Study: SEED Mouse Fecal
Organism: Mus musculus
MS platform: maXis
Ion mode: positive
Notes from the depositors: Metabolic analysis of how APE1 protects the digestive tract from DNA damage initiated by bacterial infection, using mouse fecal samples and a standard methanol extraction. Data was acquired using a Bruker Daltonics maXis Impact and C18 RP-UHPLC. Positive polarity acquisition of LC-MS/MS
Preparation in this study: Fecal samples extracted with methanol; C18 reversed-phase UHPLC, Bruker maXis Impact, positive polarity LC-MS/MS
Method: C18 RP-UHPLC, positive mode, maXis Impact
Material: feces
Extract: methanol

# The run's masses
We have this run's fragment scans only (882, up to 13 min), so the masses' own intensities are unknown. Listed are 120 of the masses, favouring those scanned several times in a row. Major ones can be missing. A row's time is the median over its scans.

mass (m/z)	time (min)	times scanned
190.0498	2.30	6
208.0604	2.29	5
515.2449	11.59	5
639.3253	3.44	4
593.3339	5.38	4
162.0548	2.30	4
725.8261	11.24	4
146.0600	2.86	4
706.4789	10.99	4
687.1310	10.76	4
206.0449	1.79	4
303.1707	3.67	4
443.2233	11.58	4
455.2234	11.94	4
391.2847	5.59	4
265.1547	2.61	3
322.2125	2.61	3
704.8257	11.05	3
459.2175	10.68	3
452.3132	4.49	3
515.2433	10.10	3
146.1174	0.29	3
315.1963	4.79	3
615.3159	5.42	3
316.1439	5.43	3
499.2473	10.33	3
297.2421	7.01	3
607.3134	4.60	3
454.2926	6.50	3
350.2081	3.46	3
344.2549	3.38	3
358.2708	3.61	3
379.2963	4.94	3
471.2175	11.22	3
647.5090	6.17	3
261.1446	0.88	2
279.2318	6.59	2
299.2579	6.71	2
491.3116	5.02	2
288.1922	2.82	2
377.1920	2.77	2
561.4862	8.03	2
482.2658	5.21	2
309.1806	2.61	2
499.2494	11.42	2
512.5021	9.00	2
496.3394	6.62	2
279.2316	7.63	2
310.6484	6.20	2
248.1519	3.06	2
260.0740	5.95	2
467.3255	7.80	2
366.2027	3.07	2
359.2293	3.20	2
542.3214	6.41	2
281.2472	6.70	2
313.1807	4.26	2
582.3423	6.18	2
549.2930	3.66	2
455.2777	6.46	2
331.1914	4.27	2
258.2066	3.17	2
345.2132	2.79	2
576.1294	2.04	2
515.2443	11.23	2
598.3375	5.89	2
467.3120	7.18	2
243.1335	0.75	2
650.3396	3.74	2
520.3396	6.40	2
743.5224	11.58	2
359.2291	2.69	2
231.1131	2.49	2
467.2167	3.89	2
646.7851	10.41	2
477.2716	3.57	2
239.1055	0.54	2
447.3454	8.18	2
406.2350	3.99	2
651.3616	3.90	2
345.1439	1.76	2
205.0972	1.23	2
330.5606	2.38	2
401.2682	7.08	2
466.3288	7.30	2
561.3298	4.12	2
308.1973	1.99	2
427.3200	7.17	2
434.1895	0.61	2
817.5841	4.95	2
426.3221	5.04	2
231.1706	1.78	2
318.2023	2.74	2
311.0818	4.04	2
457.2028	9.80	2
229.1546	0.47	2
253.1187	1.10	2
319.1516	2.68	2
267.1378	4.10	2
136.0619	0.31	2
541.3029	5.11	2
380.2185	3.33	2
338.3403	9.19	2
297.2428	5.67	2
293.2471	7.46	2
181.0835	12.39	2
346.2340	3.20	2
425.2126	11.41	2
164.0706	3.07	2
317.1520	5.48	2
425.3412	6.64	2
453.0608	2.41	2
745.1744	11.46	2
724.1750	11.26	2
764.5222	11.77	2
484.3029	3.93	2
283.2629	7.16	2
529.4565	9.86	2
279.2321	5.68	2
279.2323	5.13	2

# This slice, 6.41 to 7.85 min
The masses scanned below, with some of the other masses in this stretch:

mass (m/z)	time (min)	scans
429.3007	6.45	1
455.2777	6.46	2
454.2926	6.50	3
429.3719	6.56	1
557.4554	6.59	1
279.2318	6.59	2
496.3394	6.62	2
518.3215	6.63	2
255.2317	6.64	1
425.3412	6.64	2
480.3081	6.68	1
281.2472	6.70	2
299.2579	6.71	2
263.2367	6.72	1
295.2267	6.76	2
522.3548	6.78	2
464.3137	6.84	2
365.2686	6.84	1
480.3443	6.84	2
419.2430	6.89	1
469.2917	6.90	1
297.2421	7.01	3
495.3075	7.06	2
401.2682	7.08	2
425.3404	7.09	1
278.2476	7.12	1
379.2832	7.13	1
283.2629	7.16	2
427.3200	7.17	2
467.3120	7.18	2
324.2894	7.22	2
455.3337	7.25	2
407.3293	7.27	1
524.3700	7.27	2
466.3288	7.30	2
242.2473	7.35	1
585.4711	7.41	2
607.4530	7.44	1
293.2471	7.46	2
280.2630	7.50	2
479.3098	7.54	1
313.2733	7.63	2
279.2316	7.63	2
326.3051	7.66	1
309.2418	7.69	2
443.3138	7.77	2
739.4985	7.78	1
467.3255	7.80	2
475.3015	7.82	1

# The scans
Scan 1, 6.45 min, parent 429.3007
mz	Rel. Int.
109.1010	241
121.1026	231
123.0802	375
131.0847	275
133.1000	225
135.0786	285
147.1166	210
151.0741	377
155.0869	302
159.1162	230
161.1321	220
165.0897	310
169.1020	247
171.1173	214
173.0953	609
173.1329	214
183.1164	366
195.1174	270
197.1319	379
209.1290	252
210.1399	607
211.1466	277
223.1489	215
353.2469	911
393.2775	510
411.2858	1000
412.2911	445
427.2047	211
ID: Ion formula C27H41O4+; adduct and structure open.

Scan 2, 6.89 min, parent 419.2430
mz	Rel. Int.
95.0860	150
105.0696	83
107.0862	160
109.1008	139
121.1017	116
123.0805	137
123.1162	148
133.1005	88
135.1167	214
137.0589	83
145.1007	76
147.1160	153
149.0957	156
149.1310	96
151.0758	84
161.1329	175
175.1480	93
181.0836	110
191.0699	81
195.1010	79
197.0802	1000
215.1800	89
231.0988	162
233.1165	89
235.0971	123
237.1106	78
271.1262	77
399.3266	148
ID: Fragment formulas: 197.0802 C10H13O4+, 161.1329 C12H17+, 149.0957 C10H13O+, 147.1160 C11H15+, 135.1167 C10H15+, 107.0862 C8H11+. Ion formula probably C24H35O6+.

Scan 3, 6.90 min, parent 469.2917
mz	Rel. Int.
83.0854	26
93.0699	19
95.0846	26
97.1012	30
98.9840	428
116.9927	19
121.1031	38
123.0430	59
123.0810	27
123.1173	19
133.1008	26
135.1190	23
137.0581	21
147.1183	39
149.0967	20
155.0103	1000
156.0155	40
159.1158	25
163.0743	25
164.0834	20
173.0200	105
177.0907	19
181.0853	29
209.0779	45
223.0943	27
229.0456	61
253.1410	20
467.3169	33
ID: Tentatively the lipid LPG O-16:1 (C22H45O8P, [M+H]+).

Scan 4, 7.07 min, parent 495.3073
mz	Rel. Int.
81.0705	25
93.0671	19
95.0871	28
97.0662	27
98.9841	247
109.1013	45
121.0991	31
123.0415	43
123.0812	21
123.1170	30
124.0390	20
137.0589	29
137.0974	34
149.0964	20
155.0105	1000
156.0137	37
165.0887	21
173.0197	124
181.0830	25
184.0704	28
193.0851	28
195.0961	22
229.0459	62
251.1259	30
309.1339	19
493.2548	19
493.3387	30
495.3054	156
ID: Fragment formulas: 155.0105 C3H8O5P+, 98.9841 H4O4P+. C24H48O8P+; most likely C24H47O8P as [M+H]+. No structure assigned.

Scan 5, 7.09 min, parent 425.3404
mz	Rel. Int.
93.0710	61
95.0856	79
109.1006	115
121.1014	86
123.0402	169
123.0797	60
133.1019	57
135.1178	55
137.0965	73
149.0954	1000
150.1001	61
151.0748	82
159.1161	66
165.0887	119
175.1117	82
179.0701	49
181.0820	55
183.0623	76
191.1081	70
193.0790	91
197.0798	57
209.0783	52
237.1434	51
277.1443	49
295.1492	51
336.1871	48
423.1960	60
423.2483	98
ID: Ion formula probably C29H45O2+. A better scan would help confirm this.

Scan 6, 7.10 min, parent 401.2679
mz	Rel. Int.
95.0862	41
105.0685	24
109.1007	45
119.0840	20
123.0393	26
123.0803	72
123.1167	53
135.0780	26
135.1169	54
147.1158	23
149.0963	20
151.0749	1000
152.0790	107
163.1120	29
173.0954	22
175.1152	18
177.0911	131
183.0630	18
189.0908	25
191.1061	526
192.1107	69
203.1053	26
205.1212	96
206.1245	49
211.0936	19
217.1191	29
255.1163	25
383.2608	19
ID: [M+H]+ of C25H36O4; best candidate, uncertain: 11'-carboxy-gamma-tocotrienol, CC(=CCCC1(C)CCc2cc(O)c(C)c(C)c2O1)CCC=C(C)CCC(=O)O.
Candidates for C25H36O4 [M+H]+, with the chance of each: 56% 11'-carboxy-gamma-tocotrienol, CC(=CCCC1(C)CCc2cc(O)c(C)c(C)c2O1)CCC=C(C)CCC(=O)O; 44% other

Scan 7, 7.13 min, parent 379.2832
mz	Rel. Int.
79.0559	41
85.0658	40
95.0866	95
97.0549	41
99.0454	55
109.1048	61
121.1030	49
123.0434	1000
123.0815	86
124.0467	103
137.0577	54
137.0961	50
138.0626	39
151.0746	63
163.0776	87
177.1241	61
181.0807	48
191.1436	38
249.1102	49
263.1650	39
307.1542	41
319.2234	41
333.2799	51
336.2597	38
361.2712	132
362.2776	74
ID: Precursor loses H2O to 361.2712. Ion formula C23H39O4+; adduct and structure open. A better scan would help confirm this.

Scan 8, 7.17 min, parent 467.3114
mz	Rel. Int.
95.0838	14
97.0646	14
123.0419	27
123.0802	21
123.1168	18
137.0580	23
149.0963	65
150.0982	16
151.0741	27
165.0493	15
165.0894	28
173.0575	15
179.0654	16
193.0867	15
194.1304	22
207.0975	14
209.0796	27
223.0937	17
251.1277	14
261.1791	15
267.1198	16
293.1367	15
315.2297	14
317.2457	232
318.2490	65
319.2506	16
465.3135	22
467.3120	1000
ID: By mass alone: 149.0963 C10H13O+, 123.1168 C9H15+.

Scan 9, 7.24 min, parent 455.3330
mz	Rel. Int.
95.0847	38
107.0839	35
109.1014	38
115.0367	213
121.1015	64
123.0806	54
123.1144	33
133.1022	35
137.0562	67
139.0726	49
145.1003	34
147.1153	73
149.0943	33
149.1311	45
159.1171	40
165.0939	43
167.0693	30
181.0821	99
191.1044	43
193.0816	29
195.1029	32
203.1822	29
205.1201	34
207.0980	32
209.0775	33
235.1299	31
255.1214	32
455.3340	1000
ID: Ion formula probably C24H48NaO6+. A better scan would help confirm this.

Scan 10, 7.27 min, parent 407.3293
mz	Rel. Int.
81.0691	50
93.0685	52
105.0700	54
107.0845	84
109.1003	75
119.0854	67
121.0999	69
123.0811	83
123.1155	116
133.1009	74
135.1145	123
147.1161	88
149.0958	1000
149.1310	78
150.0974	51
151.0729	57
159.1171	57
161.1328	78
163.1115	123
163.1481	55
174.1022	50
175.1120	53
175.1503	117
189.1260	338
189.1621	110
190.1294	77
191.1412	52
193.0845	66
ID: By mass alone: 161.1328 C12H17+, 147.1161 C11H15+, 123.0811 C8H11O+, 109.1003 C8H13+, 107.0845 C8H11+.

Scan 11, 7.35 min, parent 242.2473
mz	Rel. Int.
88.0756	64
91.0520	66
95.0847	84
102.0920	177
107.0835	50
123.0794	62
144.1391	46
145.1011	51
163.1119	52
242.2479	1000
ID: Assigned product ions: 144.1391 C8H18NO+, 102.0920 C5H12NO+, 95.0847 C7H11+, 88.0756 C4H10NO+. Ion formula probably C15H32NO+.
Candidates for C15H31NO [M+H]+, with the chance of each: 31% N-tridecylacetamide, CCCCCCCCCCCCCNC(C)=O; 7% N-heptyloctanamide, CCCCCCCNC(=O)CCCCCCC; 5% 6-Acetamidotridecane, CCCCCCCC(CCCCC)NC(C)=O; 57% other

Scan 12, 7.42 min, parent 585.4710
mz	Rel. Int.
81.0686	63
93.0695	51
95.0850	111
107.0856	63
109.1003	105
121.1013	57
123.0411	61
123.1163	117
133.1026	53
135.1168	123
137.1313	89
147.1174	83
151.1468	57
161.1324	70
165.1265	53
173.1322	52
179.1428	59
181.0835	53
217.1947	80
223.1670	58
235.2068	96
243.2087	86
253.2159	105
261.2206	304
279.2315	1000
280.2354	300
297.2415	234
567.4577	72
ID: Fragments: 279.2315 C18H31O2+, 261.2206 C18H29O+. Ion formula probably C34H65O7+.

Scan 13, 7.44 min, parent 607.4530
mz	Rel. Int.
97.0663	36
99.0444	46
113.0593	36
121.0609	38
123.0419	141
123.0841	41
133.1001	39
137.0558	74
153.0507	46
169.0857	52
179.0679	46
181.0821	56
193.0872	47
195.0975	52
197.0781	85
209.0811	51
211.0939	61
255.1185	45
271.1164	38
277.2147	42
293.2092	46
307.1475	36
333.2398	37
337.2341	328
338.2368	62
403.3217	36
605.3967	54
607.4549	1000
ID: Ion formula probably C34H64NaO7+. A better scan would help confirm this.

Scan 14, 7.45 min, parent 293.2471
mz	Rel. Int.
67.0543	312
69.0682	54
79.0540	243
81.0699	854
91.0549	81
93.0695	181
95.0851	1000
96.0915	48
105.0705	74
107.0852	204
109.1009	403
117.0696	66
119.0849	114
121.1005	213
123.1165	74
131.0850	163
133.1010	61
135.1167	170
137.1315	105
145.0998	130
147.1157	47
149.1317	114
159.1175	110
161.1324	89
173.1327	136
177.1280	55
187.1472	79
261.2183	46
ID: Peaks explained: 95.0851 C7H11+, 81.0699 C6H9+. Tentatively the lipid FA 18:3 methyl ester (C19H32O2, [M+H]+).

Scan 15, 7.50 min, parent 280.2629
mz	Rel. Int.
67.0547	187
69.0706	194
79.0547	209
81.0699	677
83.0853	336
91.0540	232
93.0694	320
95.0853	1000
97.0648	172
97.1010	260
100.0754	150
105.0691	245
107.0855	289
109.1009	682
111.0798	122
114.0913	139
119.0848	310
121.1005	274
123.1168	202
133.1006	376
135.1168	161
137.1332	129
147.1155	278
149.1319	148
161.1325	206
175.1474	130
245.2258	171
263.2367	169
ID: Precursor loses NH3 to 263.2367, H2O + NH3 to 245.2258. Fragments: 109.1009 C8H13+, 95.0853 C7H11+, 81.0699 C6H9+. Tentatively the lipid FA 18:2 amide (C18H33NO, [M+H]+).

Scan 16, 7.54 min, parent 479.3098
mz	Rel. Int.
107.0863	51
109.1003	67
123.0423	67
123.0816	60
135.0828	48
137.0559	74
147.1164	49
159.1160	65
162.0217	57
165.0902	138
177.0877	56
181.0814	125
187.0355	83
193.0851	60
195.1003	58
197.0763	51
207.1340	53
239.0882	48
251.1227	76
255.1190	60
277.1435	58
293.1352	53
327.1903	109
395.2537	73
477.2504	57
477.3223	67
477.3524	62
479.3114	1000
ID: By mass alone: 159.1160 C12H15+, 147.1164 C11H15+, 109.1003 C8H13+, 107.0863 C8H11+.

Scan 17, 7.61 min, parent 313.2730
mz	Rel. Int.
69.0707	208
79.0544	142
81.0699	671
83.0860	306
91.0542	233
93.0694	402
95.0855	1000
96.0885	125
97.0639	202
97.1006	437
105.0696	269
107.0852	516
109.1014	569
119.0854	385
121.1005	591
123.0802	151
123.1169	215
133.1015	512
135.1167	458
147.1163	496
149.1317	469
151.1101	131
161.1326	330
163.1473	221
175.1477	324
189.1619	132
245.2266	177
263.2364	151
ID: Assigned ions: 133.1015 C10H13+, 121.1005 C9H13+, 109.1014 C8H13+, 107.0852 C8H11+, 95.0855 C7H11+, 81.0699 C6H9+. C19H37O3+; most likely C19H36O3 as [M+H]+. No structure assigned.

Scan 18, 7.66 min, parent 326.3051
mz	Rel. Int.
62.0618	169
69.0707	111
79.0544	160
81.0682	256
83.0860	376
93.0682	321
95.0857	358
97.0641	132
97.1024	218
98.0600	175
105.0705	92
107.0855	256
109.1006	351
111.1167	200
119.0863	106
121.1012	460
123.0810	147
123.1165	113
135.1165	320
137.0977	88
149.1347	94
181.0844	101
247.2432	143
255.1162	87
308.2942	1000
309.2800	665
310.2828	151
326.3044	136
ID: Precursor loses H2O to 308.2942. Fragments: 309.2800 C20H37O2+, 308.2942 C20H38NO+, 121.1012 C9H13+, 83.0860 C6H11+. Tentatively the lipid NAE 18:1 (C20H39NO2, [M+H]+).

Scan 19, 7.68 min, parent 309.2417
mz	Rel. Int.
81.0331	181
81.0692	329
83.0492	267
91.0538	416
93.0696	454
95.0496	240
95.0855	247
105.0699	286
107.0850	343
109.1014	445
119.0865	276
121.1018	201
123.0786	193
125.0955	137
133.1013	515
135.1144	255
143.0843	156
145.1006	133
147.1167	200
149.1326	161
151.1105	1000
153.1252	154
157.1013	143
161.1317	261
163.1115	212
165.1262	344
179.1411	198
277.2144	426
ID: Precursor loses CH4O to 277.2144. Assigned ions: 133.1013 C10H13+, 109.1014 C8H13+, 93.0696 C7H9+. Ion formula C19H33O3+; adduct and structure open.

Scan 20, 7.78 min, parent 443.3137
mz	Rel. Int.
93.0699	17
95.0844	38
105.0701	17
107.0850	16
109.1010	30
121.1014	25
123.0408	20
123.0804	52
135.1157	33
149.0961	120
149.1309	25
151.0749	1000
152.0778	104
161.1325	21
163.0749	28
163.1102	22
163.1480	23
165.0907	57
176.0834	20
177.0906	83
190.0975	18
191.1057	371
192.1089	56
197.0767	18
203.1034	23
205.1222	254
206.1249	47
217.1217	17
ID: Tentatively CC(=CCCC1(C)CCc2c(C)c(O)cc(C)c2O1)CCC=C(C)CCCC(C)C(=O)O or a related isomer (C28H42O4, [M+H]+). Likely class: Prenol lipids.
Candidates for C28H42O4 [M+H]+, with the chance of each: 8% CC(=CCCC1(C)CCc2c(C)c(O)cc(C)c2O1)CCC=C(C)CCCC(C)C(=O)O; 8% COc1cc(C)c2c(c1)CCC(C)(CCC=C(C)CCC=C(C)CCCC(C)C(=O)O)O2; 7% CC(=CCCC1(C)CCc2cc(O)c(C)c(C)c2O1)CCC=C(C)CCCC(C)C(=O)O (in silico); 4% COC(=O)C(C)CCCC(C)=CCCC(C)=CCCC1(C)CCc2cc(O)cc(C)c2O1; 73% other

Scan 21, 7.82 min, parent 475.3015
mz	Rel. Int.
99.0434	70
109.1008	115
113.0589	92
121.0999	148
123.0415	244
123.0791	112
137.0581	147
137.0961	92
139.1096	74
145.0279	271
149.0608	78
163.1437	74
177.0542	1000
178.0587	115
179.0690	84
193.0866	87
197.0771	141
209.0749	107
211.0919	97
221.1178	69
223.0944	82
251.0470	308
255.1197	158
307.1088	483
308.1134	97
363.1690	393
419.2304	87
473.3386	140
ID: By mass alone: 163.1437 C7H19N2O2+, 137.0961 C9H13O+, 109.1008 C8H13+.

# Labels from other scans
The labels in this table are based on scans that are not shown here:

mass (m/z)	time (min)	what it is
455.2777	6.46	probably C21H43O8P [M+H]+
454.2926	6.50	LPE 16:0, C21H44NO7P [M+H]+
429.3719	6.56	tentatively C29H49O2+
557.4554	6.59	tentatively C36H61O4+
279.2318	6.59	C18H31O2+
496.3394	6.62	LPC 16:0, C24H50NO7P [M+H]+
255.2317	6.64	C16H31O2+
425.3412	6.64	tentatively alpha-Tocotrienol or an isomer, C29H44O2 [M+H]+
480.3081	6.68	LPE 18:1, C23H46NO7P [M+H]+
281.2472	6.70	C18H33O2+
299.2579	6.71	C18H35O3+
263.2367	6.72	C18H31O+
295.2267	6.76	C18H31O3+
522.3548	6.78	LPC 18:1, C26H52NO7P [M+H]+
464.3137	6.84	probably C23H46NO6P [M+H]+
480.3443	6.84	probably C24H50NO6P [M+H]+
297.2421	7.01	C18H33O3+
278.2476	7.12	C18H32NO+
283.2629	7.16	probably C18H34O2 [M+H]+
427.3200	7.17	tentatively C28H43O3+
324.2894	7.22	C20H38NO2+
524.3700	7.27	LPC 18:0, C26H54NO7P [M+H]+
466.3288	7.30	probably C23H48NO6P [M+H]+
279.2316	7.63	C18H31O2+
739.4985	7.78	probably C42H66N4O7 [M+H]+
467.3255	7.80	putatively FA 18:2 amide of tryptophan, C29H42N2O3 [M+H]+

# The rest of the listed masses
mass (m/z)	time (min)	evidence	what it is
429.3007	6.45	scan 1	C27H41O4+
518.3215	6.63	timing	probably [M+Na]+ of the molecule that gives 496.3394 (LPC 16:0)
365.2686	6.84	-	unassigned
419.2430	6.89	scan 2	tentatively C24H35O6+
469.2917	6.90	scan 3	tentatively LPG O-16:1, C22H45O8P [M+H]+
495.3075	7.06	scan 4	probably C24H47O8P [M+H]+
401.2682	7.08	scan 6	tentatively 11'-carboxy-gamma-tocotrienol, C25H36O4 [M+H]+
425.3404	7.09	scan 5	tentatively C29H45O2+
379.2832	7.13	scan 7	probably C23H39O4+
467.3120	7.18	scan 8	unassigned
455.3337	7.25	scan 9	tentatively C24H48NaO6+
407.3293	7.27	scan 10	unassigned
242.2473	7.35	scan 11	tentatively C15H32NO+
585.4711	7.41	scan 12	tentatively C34H65O7+
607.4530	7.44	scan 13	tentatively C34H64NaO7+
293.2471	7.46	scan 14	tentatively FA 18:3 methyl ester, C19H32O2 [M+H]+
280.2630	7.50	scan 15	tentatively FA 18:2 amide, C18H33NO [M+H]+
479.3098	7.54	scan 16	unassigned
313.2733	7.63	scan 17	probably C19H36O3 [M+H]+
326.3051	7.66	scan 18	tentatively NAE 18:1, C20H39NO2 [M+H]+
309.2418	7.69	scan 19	C19H33O3+
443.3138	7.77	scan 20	tentatively CC(=CCCC1(C)CCc2c(C)c(O)cc(C)c2O1)CCC=C(C)CCCC(C)C(=O)O or an isomer, C28H42O4 [M+H]+
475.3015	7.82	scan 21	unassigned

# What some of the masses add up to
- At 6.62 min, 2 masses probably come from one molecule, LPC 16:0 (C24H50NO7P): 496.3394 [M+H]+ and 518.3215 [M+Na]+.